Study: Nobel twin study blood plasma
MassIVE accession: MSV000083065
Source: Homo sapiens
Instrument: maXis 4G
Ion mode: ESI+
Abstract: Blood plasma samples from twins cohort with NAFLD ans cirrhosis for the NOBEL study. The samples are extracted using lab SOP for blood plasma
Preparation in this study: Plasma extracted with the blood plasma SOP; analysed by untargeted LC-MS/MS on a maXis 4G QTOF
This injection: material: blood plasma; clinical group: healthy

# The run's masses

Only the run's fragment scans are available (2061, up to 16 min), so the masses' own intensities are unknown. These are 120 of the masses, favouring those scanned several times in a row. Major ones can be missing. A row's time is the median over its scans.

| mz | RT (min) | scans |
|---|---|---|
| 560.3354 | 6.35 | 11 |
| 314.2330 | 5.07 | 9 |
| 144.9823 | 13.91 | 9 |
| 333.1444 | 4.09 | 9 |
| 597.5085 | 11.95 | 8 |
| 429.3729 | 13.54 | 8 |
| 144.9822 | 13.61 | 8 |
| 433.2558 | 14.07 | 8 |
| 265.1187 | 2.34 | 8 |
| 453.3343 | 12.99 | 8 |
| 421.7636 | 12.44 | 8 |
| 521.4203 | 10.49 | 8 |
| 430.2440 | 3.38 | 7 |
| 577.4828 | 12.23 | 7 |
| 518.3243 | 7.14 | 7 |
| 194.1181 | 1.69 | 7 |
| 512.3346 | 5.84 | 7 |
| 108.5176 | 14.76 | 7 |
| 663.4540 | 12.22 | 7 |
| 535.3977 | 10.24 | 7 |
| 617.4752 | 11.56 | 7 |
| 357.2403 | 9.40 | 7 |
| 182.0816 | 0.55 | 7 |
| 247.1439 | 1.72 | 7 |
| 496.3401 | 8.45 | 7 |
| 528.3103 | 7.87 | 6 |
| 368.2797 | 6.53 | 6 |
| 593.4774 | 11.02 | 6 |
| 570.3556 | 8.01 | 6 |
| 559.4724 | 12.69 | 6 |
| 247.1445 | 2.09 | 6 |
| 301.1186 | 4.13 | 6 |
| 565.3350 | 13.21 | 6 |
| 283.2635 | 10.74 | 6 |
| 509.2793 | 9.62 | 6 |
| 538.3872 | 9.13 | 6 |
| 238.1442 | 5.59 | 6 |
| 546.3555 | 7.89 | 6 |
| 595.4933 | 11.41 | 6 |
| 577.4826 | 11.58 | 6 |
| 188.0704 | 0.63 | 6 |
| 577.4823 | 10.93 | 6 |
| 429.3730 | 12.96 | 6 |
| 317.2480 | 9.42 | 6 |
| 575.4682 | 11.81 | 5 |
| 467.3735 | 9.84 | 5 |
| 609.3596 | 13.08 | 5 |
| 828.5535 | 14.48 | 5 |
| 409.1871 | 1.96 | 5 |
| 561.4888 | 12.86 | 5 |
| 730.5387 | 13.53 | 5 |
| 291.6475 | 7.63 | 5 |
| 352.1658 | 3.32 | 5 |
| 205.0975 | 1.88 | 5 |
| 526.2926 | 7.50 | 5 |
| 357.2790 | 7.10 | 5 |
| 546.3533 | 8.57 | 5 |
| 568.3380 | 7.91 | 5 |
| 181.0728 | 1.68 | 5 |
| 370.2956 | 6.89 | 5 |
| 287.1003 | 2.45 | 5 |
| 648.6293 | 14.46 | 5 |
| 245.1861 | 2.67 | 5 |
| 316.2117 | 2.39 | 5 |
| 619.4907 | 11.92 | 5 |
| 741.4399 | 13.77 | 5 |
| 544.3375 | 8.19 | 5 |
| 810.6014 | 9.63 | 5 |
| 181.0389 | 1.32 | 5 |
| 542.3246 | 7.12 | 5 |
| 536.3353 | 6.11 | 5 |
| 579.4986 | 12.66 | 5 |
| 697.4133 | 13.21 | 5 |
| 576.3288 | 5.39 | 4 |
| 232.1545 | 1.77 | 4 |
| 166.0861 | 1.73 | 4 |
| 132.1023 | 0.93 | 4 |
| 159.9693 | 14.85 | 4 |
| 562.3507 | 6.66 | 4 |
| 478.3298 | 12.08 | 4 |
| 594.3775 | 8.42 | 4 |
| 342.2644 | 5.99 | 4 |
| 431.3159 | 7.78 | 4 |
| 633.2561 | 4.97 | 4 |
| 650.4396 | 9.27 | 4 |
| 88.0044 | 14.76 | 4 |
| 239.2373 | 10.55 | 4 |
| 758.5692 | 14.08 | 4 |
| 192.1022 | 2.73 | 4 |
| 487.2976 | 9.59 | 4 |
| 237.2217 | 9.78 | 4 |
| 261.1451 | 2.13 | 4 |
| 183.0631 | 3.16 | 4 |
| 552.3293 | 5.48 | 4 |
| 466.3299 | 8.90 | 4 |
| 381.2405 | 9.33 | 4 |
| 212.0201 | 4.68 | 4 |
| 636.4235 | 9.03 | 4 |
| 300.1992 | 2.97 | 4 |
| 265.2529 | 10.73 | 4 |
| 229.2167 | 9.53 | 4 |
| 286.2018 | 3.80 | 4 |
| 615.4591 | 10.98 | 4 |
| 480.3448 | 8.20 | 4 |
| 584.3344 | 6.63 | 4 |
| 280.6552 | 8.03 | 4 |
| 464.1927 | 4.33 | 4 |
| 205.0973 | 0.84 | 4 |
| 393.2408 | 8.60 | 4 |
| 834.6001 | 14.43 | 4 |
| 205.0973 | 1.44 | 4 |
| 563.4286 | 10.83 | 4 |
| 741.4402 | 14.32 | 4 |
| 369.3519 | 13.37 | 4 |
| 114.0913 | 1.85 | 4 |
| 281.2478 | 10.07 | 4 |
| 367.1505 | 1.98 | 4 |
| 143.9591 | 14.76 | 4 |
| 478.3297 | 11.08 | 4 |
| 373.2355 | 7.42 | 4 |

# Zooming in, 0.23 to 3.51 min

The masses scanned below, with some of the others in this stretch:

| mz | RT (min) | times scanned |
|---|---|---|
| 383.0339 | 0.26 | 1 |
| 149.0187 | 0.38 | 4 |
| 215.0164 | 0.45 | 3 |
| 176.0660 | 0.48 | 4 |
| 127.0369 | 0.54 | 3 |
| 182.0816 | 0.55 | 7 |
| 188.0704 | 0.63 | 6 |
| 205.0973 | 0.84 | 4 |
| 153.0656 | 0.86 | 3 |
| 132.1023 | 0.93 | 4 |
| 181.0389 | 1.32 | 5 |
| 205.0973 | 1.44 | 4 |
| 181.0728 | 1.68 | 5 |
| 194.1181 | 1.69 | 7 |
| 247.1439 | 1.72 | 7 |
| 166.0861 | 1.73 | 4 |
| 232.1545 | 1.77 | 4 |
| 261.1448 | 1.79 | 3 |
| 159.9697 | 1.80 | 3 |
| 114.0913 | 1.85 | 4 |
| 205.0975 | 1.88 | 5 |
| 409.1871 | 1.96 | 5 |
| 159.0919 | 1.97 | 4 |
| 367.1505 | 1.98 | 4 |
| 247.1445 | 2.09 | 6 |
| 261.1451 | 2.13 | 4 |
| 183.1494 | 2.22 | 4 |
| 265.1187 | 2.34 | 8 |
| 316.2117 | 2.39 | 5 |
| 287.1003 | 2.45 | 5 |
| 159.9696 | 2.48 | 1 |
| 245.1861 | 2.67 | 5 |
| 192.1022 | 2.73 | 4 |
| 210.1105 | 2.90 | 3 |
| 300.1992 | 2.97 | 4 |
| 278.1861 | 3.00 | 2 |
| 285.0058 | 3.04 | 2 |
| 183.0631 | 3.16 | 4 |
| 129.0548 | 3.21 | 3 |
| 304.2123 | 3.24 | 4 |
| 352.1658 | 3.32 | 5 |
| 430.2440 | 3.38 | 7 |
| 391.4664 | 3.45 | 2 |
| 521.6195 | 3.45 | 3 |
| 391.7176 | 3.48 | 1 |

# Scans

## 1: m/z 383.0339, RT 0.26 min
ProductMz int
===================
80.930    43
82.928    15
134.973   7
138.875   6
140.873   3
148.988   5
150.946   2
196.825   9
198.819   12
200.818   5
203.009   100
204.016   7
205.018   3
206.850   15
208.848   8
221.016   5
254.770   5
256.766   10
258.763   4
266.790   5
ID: Likely inorganic or metal-containing ion.

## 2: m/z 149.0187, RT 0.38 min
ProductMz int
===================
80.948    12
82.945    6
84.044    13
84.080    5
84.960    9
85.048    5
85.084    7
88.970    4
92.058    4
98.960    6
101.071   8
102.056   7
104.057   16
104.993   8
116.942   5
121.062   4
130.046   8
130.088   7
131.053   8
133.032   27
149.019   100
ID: Formula: undetermined. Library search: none.

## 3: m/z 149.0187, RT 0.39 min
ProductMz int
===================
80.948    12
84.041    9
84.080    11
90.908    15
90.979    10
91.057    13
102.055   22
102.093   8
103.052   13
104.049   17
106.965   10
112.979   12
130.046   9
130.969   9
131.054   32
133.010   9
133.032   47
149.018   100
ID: Formula: undetermined. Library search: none.

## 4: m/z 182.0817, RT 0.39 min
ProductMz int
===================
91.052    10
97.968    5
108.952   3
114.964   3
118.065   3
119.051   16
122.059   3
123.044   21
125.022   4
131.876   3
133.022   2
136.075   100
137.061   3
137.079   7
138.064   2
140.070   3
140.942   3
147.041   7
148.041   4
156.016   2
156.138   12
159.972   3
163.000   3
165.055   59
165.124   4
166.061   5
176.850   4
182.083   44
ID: Best structure, with high confidence: Tyrosine, NC(Cc1ccc(O)cc1)C(=O)O (C9H11NO3, [M+H]+). This scan alone may not settle the call.
Ranked candidates for C9H11NO3 [M+H]+: Tyrosine, NC(Cc1ccc(O)cc1)C(=O)O (0.91); something else (0.09)
Peak assignments: 123.044 C7H7O2+; 136.075 C8H10NO+ tyrosine immonium; 165.055 C9H9O3+; 182.083 precursor

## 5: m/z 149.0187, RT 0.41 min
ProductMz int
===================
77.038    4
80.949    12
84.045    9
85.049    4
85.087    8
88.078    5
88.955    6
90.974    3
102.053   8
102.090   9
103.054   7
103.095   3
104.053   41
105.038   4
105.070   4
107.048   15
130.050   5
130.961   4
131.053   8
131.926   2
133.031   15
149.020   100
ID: Formula: undetermined. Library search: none.

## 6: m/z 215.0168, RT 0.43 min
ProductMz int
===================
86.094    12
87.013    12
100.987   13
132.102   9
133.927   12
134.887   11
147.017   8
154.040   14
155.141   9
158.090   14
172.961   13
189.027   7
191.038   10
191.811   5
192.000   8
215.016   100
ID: Tentative composition C6H8NaO7+. This scan alone may not settle the call.

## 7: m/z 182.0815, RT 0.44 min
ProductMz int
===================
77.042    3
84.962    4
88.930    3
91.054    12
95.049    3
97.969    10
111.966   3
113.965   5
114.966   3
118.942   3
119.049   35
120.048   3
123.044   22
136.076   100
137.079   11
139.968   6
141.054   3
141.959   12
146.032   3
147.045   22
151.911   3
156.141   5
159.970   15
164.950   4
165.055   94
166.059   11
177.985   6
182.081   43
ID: Likely Tyrosine, NC(Cc1ccc(O)cc1)C(=O)O (C9H11NO3, [M+H]+).
Ranked candidates for C9H11NO3 [M+H]+: Tyrosine, NC(Cc1ccc(O)cc1)C(=O)O (0.87); something else (0.13)
Peak assignments: 91.054 C7H7+ benzyl/tropylium; 119.049 C8H7O+; 123.044 C7H7O2+; 136.076 C8H10NO+ tyrosine immonium; 147.045 C9H7O2+; 165.055 C9H9O3+; 182.081 precursor

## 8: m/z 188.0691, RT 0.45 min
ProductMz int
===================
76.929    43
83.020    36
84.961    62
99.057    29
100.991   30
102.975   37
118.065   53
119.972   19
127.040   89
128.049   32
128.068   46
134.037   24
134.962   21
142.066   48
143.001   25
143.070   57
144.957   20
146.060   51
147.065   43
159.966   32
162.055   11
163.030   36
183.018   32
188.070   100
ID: Tentative composition C6H11ClN5+. This scan alone may not settle the call. Some main peaks are unassigned, so the spectrum may be mixed.

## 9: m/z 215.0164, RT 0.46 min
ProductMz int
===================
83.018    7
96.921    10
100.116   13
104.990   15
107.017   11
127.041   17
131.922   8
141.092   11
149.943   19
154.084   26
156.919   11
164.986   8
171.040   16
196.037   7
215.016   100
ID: Tentative composition C6H8NaO7+. This scan alone may not settle the call. Some main peaks are unassigned, so the spectrum may be mixed.

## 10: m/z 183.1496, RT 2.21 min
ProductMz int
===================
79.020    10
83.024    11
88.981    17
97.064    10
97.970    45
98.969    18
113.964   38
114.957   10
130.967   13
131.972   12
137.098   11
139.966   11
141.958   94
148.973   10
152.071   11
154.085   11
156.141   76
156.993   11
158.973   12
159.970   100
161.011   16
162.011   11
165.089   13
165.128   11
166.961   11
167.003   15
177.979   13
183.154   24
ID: Ion formula C10H19N2O+; adduct and structure open. This scan alone may not settle the call. Some main peaks are unassigned, so the spectrum may be mixed.

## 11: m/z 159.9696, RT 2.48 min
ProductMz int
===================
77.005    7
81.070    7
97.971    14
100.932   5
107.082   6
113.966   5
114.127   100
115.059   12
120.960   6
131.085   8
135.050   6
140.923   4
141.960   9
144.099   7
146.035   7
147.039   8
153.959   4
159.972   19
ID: Tentative composition C4H2NO4S+. This scan alone may not settle the call. Some main peaks are unassigned, so the spectrum may be mixed.

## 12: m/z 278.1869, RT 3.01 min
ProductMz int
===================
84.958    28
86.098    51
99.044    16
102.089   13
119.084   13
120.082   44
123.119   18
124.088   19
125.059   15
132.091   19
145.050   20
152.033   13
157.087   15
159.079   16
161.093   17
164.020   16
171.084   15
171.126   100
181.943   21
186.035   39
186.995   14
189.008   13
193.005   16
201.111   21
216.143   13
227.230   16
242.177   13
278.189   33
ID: Fragments with one fitting formula: 99.044 C5H7O2+. Formula: undetermined. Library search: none.

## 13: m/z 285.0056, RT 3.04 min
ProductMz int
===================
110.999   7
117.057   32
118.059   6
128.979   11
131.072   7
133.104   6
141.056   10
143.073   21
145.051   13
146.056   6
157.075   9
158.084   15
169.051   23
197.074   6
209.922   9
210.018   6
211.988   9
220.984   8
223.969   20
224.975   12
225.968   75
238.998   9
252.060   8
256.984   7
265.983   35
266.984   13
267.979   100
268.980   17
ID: Mass differences fit NH3 to 267.979. Formula: undetermined. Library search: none.

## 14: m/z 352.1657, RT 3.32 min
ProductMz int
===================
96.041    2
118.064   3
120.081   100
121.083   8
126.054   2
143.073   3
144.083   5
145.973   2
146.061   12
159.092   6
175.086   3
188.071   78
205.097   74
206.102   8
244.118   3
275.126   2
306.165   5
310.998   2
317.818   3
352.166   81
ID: Level 2: H-phe-trp-oh | C20H21N3O3 | [M+H]+ | NC(Cc1ccccc1)C(=O)NC(Cc1c[nH]c2ccccc12)C(=O)O.
Peak assignments: 120.081 C8H10N+ phenylalanine immonium; 146.061 C9H8NO+; 159.092 C10H11N2+ tryptophan immonium; 175.086 C10H11N2O+; 188.071 C11H10NO2+; 205.097 C11H13N2O2+; 352.166 precursor

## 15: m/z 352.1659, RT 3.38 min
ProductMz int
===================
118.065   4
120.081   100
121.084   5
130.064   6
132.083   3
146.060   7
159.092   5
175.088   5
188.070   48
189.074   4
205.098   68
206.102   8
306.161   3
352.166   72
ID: H-phe-trp-oh, C20H21N3O3, [M+H]+, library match (level 2). SMILES NC(Cc1ccccc1)C(=O)NC(Cc1c[nH]c2ccccc12)C(=O)O.
Peak assignments: 120.081 C8H10N+ phenylalanine immonium; 146.060 C9H8NO+; 159.092 C10H11N2+ tryptophan immonium; 188.070 C11H10NO2+; 205.098 C11H13N2O2+; 306.161 C19H20N3O+; 352.166 precursor

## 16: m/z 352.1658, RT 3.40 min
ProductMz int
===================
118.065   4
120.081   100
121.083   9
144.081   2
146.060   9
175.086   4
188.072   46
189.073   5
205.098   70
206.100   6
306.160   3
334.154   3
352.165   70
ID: [M+H]+, C20H21N3O3, O=C(O)C(Cc1c[nH]c2ccccc12)NC(=O)C(N)Cc1ccccc1, H-phe-trp-oh [level 2].
Peak assignments: 120.081 C8H10N+ phenylalanine immonium; 146.060 C9H8NO+; 175.086 C10H11N2O+; 188.072 C11H10NO2+; 205.098 C11H13N2O2+; 306.160 C19H20N3O+; 352.165 precursor

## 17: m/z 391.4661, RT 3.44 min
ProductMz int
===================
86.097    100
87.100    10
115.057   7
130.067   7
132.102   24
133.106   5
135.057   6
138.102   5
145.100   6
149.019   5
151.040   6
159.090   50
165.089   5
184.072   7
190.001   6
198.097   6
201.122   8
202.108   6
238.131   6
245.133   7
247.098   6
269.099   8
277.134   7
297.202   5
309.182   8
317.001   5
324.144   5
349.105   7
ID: Fragments with one fitting formula: 138.102 C7H12N3+, 86.097 C5H12N+. Formula: undetermined. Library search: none.

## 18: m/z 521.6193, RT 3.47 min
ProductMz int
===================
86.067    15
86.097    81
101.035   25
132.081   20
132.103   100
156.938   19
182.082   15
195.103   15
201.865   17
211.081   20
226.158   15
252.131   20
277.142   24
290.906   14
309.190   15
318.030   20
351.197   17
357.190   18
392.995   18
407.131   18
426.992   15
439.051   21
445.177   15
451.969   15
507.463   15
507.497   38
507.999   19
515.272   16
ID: Fragments with one fitting formula: 132.081 C9H10N+, 101.035 C3H5N2O2+, 86.097 C5H12N+. Formula: undetermined. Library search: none.

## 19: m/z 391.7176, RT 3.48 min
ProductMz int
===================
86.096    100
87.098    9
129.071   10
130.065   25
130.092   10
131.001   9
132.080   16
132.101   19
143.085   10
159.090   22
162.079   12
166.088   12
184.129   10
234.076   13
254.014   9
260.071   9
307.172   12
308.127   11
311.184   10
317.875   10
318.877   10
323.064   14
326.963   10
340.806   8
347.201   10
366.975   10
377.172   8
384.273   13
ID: Fragments with one fitting formula: 130.065 C9H8N+, 129.071 C10H9+, 86.096 C5H12N+. Formula: undetermined. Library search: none.

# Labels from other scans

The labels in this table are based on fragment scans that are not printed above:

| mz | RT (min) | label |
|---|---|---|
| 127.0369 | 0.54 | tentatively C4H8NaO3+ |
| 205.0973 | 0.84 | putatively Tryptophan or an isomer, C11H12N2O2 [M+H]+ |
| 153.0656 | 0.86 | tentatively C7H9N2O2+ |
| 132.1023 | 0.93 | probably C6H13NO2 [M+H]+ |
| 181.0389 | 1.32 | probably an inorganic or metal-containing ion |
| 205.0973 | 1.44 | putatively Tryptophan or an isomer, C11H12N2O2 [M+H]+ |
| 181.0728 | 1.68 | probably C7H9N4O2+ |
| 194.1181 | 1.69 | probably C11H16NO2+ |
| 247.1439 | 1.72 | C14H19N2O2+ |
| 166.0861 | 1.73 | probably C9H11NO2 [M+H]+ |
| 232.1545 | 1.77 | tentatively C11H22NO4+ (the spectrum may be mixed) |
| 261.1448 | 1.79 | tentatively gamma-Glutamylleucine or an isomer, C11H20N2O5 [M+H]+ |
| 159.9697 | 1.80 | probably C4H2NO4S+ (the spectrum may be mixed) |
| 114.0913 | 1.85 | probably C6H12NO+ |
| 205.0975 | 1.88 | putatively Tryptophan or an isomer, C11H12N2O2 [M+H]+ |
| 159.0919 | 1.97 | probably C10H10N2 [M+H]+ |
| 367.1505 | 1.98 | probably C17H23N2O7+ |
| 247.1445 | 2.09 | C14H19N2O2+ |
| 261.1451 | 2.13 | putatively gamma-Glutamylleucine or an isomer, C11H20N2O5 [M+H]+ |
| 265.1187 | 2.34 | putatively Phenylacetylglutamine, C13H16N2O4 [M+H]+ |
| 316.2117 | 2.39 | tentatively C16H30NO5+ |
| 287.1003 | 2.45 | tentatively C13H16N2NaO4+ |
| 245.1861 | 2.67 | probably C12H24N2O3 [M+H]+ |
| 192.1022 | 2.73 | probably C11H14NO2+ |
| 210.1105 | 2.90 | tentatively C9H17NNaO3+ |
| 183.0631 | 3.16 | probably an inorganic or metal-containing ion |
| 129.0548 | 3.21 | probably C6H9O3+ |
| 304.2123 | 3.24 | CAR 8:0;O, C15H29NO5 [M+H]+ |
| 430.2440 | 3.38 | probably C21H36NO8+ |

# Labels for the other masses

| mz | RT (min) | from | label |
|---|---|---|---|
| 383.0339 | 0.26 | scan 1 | probably an inorganic or metal-containing ion |
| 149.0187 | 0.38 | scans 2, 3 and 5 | no label |
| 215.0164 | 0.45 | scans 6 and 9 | tentatively C6H8NaO7+ |
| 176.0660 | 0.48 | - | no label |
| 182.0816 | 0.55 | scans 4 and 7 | likely Tyrosine, C9H11NO3 [M+H]+ |
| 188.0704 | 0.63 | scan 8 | tentatively C6H11ClN5+ (the spectrum may be mixed) |
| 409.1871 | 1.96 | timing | probably [2M+H]+ of the molecule that gives 205.0975 (putatively Tryptophan or an isomer) |
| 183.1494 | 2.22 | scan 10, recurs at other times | probably C10H19N2O+ (the spectrum may be mixed) (perhaps background, or a peak's tail) |
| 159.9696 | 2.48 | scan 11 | tentatively C4H2NO4S+ (the spectrum may be mixed) |
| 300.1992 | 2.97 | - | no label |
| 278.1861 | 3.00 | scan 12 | no label |
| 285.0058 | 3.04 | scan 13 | no label |
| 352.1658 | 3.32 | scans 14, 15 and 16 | putatively H-phe-trp-oh, C20H21N3O3 [M+H]+ |
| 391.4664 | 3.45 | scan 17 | no label |
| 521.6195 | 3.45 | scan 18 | no label |
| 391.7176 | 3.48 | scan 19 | no label |

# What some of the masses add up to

- At 1.88 min, 2 masses probably come from one molecule, putatively Tryptophan or an isomer (C11H12N2O2): 205.0975 [M+H]+ and 409.1871 [2M+H]+.